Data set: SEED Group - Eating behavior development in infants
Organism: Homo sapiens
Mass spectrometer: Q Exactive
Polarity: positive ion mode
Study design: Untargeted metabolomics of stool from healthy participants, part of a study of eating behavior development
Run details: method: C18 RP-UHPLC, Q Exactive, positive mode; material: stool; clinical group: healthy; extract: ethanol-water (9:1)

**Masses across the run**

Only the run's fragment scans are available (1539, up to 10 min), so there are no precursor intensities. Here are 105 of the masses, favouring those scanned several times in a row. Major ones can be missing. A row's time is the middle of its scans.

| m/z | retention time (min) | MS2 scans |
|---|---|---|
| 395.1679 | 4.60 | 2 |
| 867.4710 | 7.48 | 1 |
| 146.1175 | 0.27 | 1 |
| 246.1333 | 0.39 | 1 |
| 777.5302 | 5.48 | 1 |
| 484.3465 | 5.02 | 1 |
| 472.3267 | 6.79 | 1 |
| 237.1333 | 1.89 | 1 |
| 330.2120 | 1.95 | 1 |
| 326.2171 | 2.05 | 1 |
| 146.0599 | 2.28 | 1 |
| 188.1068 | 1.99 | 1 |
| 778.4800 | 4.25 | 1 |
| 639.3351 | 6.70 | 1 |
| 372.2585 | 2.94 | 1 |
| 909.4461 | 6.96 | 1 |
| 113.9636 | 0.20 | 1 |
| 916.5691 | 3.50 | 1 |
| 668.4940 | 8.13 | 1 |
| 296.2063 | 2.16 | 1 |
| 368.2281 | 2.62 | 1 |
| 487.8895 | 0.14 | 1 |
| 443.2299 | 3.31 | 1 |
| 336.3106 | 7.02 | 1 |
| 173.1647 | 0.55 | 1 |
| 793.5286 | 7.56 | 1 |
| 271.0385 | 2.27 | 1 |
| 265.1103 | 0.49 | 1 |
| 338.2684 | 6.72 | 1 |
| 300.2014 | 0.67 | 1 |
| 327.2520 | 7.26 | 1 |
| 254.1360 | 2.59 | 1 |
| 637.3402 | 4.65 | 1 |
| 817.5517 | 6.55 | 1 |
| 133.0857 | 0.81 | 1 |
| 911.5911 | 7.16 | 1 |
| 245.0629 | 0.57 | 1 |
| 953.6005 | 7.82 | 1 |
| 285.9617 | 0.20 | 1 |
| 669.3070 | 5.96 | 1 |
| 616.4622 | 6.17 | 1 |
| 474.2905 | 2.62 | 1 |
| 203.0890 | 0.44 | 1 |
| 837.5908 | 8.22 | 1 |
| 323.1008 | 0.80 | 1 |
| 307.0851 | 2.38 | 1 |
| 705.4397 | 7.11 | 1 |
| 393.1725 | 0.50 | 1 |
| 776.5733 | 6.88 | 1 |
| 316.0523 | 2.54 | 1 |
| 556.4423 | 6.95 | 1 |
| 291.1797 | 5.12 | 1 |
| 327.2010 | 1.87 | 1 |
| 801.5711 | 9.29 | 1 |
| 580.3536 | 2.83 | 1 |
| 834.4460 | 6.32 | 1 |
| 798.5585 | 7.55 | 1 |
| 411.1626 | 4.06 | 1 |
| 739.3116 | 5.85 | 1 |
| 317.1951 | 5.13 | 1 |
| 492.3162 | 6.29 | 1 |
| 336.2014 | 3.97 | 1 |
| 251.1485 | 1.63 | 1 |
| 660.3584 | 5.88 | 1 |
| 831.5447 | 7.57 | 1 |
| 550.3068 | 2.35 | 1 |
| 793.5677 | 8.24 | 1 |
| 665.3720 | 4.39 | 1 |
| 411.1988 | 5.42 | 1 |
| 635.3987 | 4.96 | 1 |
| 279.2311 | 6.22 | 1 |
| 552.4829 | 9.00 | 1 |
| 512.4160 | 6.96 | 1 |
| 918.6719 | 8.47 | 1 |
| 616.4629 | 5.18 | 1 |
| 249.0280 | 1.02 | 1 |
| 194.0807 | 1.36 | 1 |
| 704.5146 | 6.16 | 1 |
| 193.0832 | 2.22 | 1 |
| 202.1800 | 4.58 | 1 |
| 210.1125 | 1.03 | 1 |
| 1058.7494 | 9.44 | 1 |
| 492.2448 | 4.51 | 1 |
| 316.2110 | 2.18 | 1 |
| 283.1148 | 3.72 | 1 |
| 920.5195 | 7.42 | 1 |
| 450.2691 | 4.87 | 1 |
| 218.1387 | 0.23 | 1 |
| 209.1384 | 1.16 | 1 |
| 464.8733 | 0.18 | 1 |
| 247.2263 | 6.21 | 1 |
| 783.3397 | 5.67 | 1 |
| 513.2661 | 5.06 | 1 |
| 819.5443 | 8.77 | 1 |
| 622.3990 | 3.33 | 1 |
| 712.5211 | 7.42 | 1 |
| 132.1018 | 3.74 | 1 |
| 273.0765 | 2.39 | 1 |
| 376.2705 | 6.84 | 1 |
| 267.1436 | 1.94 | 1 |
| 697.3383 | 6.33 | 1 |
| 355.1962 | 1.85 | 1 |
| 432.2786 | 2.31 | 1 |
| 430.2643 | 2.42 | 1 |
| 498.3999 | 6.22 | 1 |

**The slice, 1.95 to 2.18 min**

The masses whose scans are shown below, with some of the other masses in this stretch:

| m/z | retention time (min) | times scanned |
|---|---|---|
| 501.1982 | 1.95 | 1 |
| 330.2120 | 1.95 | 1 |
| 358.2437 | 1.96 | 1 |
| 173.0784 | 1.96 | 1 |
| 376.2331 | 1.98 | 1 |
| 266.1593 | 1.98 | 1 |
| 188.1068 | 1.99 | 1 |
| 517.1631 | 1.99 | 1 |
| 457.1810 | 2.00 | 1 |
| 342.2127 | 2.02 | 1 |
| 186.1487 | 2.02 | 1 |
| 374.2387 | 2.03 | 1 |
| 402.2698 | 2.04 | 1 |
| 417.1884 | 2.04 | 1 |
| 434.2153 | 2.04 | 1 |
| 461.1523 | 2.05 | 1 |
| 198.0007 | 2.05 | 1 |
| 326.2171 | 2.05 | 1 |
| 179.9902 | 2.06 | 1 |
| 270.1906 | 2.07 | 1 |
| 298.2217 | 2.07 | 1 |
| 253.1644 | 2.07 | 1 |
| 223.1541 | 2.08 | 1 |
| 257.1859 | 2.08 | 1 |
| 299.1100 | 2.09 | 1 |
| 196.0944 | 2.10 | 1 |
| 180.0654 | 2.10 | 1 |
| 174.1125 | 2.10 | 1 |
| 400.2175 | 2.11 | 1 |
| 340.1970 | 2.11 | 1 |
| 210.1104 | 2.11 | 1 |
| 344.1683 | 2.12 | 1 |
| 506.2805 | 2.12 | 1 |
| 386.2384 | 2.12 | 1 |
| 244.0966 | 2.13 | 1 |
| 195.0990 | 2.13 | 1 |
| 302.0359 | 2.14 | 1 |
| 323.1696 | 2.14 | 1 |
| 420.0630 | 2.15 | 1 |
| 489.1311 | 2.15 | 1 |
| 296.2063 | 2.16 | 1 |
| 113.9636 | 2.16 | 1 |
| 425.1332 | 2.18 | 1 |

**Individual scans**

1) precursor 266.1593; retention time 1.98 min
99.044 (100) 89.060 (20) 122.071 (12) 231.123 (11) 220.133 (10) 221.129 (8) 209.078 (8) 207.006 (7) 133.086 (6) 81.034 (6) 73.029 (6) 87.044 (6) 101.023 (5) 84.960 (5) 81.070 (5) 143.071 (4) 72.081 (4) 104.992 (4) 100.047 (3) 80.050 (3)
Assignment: Ion C11H24NO6+, likely [M+NH4]+ of C11H20O6; structure open.
Fragment ions: m/z 231.123 C11H19O5+ loss of H2O + NH3; m/z 101.023 C4H5O3+; m/z 99.044 C5H7O2+; m/z 89.060 C4H9O2+ loss of C7H15NO4; m/z 87.044 C4H7O2+ loss of C7H17NO4; m/z 81.070 C6H9+; m/z 81.034 C5H5O+; m/z 73.029 C3H5O2+ loss of C8H19NO4

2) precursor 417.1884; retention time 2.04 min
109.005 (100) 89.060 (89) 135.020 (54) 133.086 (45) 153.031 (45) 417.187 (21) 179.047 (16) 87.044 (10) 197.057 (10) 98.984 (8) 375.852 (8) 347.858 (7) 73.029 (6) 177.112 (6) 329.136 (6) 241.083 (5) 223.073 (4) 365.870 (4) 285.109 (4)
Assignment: Tentative composition C16H34O10P+. Another ion of the same compound would help confirm this.
Fragment ions: m/z 417.187 C16H34O10P+ precursor; m/z 329.136 C12H26O8P+ loss of C4H8O2; m/z 241.083 C8H18O6P+ loss of C8H16O4; m/z 223.073 C8H16O5P+ loss of C8H18O5; m/z 197.057 C6H14O5P+; m/z 179.047 C6H12O4P+; m/z 177.112 C8H17O4+; m/z 153.031 C4H10O4P+; m/z 135.020 C4H8O3P+; m/z 109.005 C2H6O3P+; m/z 98.984 H4O4P+; m/z 89.060 C4H9O2+; m/z 87.044 C4H7O2+; m/z 73.029 C3H5O2+

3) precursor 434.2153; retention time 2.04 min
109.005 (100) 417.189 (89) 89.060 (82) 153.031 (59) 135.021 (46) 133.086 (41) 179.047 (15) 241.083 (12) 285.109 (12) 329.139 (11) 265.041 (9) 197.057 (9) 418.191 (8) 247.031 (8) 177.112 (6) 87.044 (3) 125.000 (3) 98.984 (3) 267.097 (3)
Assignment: Ion C16H37NO10P+, likely [M+NH4]+ of C16H33O10P; structure open.
Structure candidates for C16H33O10P [M+NH4]+, most likely first: O=P1(O)CCOCCOCCOCCOCCOCCOCCOCCO1 (in silico): 0.18; not listed: 0.82
Fragment ions: m/z 417.189 C16H34O10P+ loss of NH3; m/z 329.139 C15H24NO5P+•; m/z 285.109 C10H22O7P+ loss of C6H15NO3; m/z 241.083 C8H18O6P+ loss of C8H19NO4; m/z 197.057 C6H14O5P+; m/z 179.047 C6H12O4P+; m/z 177.112 C8H17O4+; m/z 153.031 C4H10O4P+; m/z 135.021 C4H8O3P+; m/z 109.005 C2H6O3P+; m/z 89.060 C4H9O2+

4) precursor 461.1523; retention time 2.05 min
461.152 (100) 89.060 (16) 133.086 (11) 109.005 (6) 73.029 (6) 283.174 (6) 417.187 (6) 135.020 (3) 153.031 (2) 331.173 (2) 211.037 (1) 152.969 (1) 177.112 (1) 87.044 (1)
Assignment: Elutes with scan 3, and together they fit one molecule, C16H33O10P, as [M+NH4]+ there and [M+2Na-H]+ here. From this scan alone: By mass alone: 89.060 C4H9O2+, 87.044 C4H7O2+, 73.029 C3H5O2+. Often a marker: 89.060 (polyethylene glycol unit); isomers are possible. No formula scored well. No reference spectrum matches.

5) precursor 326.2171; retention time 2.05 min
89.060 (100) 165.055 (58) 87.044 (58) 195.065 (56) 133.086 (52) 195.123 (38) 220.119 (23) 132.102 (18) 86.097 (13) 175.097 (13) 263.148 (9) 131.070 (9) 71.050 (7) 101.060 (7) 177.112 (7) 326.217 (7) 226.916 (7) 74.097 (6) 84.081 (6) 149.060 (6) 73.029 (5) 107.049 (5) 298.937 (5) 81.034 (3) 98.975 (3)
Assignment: Tentative composition C14H32NO7+.
Structure candidates, most likely first: 21-Crown-7, C1COCCOCCOCCOCCOCCOCCO1 as [M+NH4]+: 0.19; NCCOCCOCCOCCOCCOCCOCCO as [M+H]+: 0.13; not listed: 0.68
Fragment ions: m/z 326.217 C14H32NO7+ precursor; m/z 263.148 C12H23O6+; m/z 195.123 C8H19O5+ loss of C6H13NO2; m/z 177.112 C8H17O4+ loss of C6H15NO3; m/z 175.097 C8H15O4+; m/z 165.055 C9H9O3+; m/z 149.060 C9H9O2+; m/z 132.102 C6H14NO2+ loss of C8H18O5; m/z 131.070 C6H11O3+; m/z 107.049 C7H7O+; m/z 101.060 C5H9O2+; m/z 89.060 C4H9O2+; m/z 87.044 C4H7O2+; m/z 86.097 C5H12N+; m/z 84.081 C5H10N+; m/z 74.097 C4H12N+; m/z 73.029 C3H5O2+; m/z 71.050 C4H7O+

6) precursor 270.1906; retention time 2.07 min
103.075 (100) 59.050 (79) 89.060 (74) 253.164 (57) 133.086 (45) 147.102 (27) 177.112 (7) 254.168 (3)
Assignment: C11H24O6, seen as [M+NH4]+; assigned to 2,5,8,11,14-Pentaoxahexadecan-16-ol, COCCOCCOCCOCCOCCO.
Structure candidates for C11H24O6 [M+NH4]+, most likely first: 2,5,8,11,14-Pentaoxahexadecan-16-ol, COCCOCCOCCOCCOCCO: 0.92; not listed: 0.08
Fragment ions: m/z 253.164 C11H25O6+ loss of NH3; m/z 177.112 C8H17O4+; m/z 147.102 C7H15O3+; m/z 103.075 C5H11O2+; m/z 89.060 C4H9O2+; m/z 59.050 C3H7O+

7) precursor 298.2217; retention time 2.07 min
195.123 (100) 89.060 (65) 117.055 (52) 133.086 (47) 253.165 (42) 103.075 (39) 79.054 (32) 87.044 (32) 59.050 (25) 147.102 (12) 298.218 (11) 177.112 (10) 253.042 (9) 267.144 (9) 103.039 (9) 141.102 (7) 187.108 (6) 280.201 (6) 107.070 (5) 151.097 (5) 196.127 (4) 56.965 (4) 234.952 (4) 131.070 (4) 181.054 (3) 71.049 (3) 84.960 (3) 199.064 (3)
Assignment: Tentative composition C13H32NO6+.
Fragment ions: m/z 253.165 C11H25O6+ loss of C2H7N; m/z 195.123 C8H19O5+ loss of C5H13NO; m/z 151.097 C6H15O4+ loss of C7H17NO2; m/z 147.102 C7H15O3+; m/z 131.070 C6H11O3+; m/z 117.055 C5H9O3+; m/z 107.070 C4H11O3+ loss of C9H21NO3; m/z 103.075 C5H11O2+; m/z 103.039 C4H7O3+; m/z 89.060 C4H9O2+; m/z 87.044 C4H7O2+; m/z 79.054 C6H7+; m/z 59.050 C3H7O+

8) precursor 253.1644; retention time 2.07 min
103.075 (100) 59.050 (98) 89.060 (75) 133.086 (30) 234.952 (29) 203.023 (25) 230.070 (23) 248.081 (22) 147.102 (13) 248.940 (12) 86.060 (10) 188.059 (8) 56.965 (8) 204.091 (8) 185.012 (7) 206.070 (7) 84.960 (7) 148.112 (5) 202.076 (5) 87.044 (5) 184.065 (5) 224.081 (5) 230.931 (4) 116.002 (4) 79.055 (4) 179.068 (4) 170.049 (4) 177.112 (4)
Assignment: Comes out with scan 6, and together they fit one molecule, C11H24O6, as [M+NH4]+ there and [M+H]+ here. Tentatively 2,5,8,11,14-Pentaoxahexadecan-16-ol, COCCOCCOCCOCCOCCO or a related isomer (C11H24O6, [M+H]+).
Structure candidates for C11H24O6 [M+H]+, most likely first: 2,5,8,11,14-Pentaoxahexadecan-16-ol, COCCOCCOCCOCCOCCO: 0.35; not listed: 0.65
Fragment ions: m/z 147.102 C7H15O3+ loss of C4H10O3; m/z 103.075 C5H11O2+ loss of C6H14O4; m/z 89.060 C4H9O2+ loss of C7H16O4; m/z 87.044 C4H7O2+; m/z 79.055 C6H7+; m/z 59.050 C3H7O+ loss of C8H18O5

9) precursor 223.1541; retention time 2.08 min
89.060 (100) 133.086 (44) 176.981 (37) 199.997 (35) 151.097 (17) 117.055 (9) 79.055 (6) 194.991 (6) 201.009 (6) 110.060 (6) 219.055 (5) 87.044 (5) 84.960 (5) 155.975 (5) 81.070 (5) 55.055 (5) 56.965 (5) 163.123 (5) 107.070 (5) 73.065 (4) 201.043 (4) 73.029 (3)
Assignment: Ion C10H23O5+, likely [M+H]+ of C10H22O5; structure open. Likely class: Organooxygen compounds.
Fragment ions: m/z 151.097 C6H15O4+ loss of C4H8O; m/z 117.055 C5H9O3+; m/z 107.070 C4H11O3+ loss of C6H12O2; m/z 89.060 C4H9O2+ loss of C6H14O3; m/z 87.044 C4H7O2+; m/z 81.070 C6H9+; m/z 79.055 C6H7+; m/z 73.065 C4H9O+ loss of C6H14O4; m/z 55.055 C4H7+

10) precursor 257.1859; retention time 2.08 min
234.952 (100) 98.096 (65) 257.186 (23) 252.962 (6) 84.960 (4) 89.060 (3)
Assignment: Tentative composition C13H25N2O3+. Some main peaks are unassigned, so the spectrum may be mixed.

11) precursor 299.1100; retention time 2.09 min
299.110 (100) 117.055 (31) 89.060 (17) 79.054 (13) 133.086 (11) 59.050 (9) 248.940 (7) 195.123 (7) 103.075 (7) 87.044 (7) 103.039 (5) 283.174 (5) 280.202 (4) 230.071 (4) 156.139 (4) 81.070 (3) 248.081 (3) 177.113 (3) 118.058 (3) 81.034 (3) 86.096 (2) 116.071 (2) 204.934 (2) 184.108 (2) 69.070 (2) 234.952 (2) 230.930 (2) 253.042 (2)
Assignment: By mass alone: 117.055 C5H9O3+, 116.071 C5H10NO2+, 103.039 C4H7O3+, 89.060 C4H9O2+, 87.044 C4H7O2+, 86.096 C5H12N+, 81.070 C6H9+, 81.034 C5H5O+, 79.054 C6H7+, 69.070 C5H9+, 59.050 C3H7O+. Often a marker: 89.060 (polyethylene glycol unit); isomers are possible. No formula scored well. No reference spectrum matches.

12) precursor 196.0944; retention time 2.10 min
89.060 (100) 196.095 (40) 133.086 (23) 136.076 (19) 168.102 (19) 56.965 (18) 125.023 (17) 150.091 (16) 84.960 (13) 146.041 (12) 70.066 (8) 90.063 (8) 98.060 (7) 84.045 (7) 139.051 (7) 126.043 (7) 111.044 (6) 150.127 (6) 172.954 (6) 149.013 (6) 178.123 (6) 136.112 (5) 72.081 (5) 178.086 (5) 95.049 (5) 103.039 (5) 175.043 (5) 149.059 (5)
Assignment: Tentatively N-acetyl-l-leucine, CC(=O)NC(CC(C)C)C(=O)O or a related isomer (C8H15NO3, [M+Na]+). Another ion of the same compound would help confirm this.
Fragment ions: m/z 196.095 C8H15NNaO3+ precursor; m/z 136.076 C8H10NO+; m/z 111.044 C6H7O2+; m/z 103.039 C4H7O3+ loss of C4H8NNa; m/z 98.060 C5H8NO+ loss of C3H7NaO2; m/z 95.049 C6H7O+; m/z 89.060 C4H9O2+ loss of C4H6NNaO; m/z 84.045 C4H6NO+ loss of C4H9NaO2; m/z 72.081 C4H10N+ loss of C4H5NaO3; m/z 70.066 C4H8N+ loss of C4H7NaO3

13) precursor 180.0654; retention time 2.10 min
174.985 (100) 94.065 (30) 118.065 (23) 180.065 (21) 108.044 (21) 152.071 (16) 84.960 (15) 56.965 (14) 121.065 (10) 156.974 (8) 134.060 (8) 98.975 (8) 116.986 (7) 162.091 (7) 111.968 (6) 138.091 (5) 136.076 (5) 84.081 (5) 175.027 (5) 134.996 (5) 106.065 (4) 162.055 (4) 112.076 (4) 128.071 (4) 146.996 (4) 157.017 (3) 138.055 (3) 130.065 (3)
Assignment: Tentative composition C9H10NO3+.

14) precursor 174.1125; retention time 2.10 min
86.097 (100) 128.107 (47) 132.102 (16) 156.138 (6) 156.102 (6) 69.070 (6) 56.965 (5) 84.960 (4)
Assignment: Comes out with scan 12, and the two masses fit one molecule, C8H15NO3, as [M+Na]+ there and [M+H]+ here. Tentatively N-acetyl-l-leucine, CC(=O)NC(CC(C)C)C(=O)O or a related isomer (C8H15NO3, [M+H]+).
Fragment ions: m/z 156.102 C8H14NO2+ loss of H2O; m/z 132.102 C6H14NO2+ loss of C2H2O; m/z 128.107 C7H14NO+ loss of CH2O2; m/z 86.097 C5H12N+ loss of C3H4O3; m/z 69.070 C5H9+ loss of C3H7NO3

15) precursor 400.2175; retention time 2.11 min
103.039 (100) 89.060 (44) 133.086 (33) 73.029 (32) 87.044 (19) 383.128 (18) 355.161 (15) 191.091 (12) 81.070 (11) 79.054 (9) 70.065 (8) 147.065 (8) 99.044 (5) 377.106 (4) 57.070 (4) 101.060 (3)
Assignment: Ion C16H34NO10+, likely [M+NH4]+ of C16H30O10; structure open.
Fragment ions: m/z 355.161 C14H27O10+ loss of C2H7N; m/z 191.091 C8H15O5+; m/z 147.065 C6H11O4+; m/z 103.039 C4H7O3+; m/z 99.044 C5H7O2+; m/z 89.060 C4H9O2+; m/z 87.044 C4H7O2+; m/z 81.070 C6H9+; m/z 79.054 C6H7+; m/z 73.029 C3H5O2+

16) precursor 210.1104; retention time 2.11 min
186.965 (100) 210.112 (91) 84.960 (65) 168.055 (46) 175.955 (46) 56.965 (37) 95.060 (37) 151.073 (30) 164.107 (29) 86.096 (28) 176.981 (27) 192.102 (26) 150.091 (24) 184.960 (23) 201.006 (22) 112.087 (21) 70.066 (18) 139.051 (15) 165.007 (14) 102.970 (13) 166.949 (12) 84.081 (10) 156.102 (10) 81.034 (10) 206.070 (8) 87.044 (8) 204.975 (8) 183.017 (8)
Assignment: By mass alone: 87.044 C4H7O2+, 86.096 C5H12N+, 84.081 C5H10N+, 70.066 C4H8N+. Often a marker: 86.096 (leucine or isoleucine immonium), 70.066 (proline immonium); isomers are possible. No formula scored well. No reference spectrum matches.

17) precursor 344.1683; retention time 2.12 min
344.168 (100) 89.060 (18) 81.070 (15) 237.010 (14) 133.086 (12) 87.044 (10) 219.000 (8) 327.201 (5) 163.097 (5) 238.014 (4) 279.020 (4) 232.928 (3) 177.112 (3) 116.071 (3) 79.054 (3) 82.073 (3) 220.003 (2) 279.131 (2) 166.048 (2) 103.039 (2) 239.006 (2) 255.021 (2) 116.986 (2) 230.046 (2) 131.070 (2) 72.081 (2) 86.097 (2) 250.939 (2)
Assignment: Tentative composition C16H26NO7+. This scan alone may not settle the call.
Fragment ions: m/z 344.168 C16H26NO7+ precursor; m/z 177.112 C8H17O4+ loss of C8H9NO3; m/z 163.097 C7H15O4+ loss of C9H11NO3; m/z 131.070 C6H11O3+; m/z 103.039 C4H7O3+; m/z 89.060 C4H9O2+; m/z 87.044 C4H7O2+; m/z 81.070 C6H9+; m/z 79.054 C6H7+

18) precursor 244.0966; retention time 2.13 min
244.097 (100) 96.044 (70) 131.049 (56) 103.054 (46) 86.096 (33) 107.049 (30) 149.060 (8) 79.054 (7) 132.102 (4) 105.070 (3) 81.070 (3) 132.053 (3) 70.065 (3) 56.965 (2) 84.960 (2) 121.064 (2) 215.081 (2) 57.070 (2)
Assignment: Tentative composition C14H14NO3+.
Fragment ions: m/z 244.097 C14H14NO3+ precursor; m/z 149.060 C9H9O2+ loss of C5H5NO; m/z 131.049 C9H7O+ loss of C5H7NO2; m/z 107.049 C7H7O+ loss of C7H7NO2; m/z 105.070 C8H9+ loss of C6H5NO3; m/z 103.054 C8H7+ loss of C6H7NO3; m/z 96.044 C5H6NO+ loss of C9H8O2; m/z 81.070 C6H9+ loss of C8H5NO3; m/z 79.054 C6H7+ loss of C8H7NO3

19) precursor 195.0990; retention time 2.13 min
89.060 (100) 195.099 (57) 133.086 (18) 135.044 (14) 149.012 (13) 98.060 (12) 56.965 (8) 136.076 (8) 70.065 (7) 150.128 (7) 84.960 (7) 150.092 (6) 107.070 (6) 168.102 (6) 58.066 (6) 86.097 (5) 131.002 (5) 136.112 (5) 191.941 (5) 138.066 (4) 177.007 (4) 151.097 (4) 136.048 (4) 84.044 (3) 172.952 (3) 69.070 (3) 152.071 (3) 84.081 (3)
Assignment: Tentative composition C9H16NaO3+. Another ion of the same compound would help confirm this.
Fragment ions: m/z 195.099 C9H16NaO3+ precursor; m/z 107.070 C4H11O3+ loss of C5H5Na; m/z 89.060 C4H9O2+ loss of C5H7NaO

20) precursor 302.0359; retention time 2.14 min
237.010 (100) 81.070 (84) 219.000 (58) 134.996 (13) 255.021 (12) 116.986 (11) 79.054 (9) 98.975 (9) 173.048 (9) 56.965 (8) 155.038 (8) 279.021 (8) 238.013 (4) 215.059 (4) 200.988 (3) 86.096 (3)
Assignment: By mass alone: 81.070 C6H9+, 79.054 C6H7+. Ranked ion formulas (unconfirmed): C11H13ClN3O3S+ 0.37. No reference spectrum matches.

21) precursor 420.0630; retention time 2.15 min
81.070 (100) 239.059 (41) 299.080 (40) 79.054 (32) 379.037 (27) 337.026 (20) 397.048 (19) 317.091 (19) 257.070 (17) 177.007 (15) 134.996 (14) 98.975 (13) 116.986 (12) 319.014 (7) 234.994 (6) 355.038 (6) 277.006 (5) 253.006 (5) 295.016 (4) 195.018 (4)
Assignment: By mass alone: 81.070 C6H9+, 79.054 C6H7+. No formula scored well. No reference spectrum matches.

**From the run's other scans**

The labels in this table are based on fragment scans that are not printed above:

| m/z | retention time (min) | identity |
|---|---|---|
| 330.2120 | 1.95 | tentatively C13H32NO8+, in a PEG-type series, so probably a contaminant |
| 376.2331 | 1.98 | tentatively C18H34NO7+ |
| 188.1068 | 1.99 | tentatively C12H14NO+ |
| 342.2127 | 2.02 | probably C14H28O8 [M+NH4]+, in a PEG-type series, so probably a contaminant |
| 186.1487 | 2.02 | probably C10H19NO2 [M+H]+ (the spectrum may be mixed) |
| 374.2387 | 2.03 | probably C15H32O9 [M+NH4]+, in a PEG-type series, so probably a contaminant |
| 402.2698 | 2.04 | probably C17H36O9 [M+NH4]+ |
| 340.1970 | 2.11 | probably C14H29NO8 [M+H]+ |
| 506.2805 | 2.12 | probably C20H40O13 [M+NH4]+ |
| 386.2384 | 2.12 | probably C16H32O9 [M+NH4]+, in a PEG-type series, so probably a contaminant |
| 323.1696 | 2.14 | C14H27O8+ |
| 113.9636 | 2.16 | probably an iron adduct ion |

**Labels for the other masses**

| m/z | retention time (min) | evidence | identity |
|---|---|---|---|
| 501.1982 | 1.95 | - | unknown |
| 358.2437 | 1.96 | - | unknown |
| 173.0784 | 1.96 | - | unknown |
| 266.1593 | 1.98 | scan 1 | probably C11H20O6 [M+NH4]+ |
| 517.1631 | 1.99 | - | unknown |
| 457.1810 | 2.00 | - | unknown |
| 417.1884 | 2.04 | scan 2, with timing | probably [M+H]+ of the molecule that gives 434.2153 (C16H33O10P) |
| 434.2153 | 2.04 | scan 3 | probably C16H33O10P [M+NH4]+ |
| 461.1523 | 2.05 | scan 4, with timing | probably [M+2Na-H]+ of the molecule that gives 434.2153 (C16H33O10P) |
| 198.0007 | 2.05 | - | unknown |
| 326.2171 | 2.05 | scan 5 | tentatively C14H32NO7+ |
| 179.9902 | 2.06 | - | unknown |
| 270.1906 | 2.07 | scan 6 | 2,5,8,11,14-Pentaoxahexadecan-16-ol, C11H24O6 [M+NH4]+, usually a lab contaminant |
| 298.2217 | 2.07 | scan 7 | tentatively C13H32NO6+ |
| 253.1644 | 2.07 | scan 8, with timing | probably [M+H]+ of the molecule that gives 270.1906 (2,5,8,11,14-Pentaoxahexadecan-16-ol), usually a lab contaminant |
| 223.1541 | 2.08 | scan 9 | probably C10H22O5 [M+H]+ |
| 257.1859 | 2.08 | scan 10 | tentatively C13H25N2O3+ (the spectrum may be mixed) |
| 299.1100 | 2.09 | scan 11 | unknown |
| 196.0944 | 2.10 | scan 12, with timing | probably [M+Na]+ of the molecule that gives 174.1125 (tentatively N-acetyl-l-leucine or an isomer) |
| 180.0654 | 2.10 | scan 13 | tentatively C9H10NO3+ |
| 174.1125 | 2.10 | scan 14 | tentatively N-acetyl-l-leucine or an isomer, C8H15NO3 [M+H]+ |
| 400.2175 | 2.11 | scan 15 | probably C16H30O10 [M+NH4]+ |
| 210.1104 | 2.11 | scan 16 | unknown |
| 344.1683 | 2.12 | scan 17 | tentatively C16H26NO7+ |
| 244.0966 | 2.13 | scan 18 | tentatively C14H14NO3+ |
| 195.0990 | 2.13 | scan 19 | tentatively C9H16NaO3+ |
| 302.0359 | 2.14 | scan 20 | unknown |
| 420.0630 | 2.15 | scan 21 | unknown |
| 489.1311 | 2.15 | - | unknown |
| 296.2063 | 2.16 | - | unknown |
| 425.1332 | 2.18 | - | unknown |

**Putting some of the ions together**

- At 2.04 min, 3 masses probably come from one molecule, C16H33O10P: 434.2153 [M+NH4]+, 417.1884 [M+H]+ and 461.1523 [M+2Na-H]+.
- At 2.07 min, 2 masses probably come from one molecule, 2,5,8,11,14-Pentaoxahexadecan-16-ol (C11H24O6), usually a lab contaminant: 270.1906 [M+NH4]+ and 253.1644 [M+H]+.
- At 2.10 min, 2 masses probably come from one molecule, tentatively N-acetyl-l-leucine or an isomer (C8H15NO3): 174.1125 [M+H]+ and 196.0944 [M+Na]+.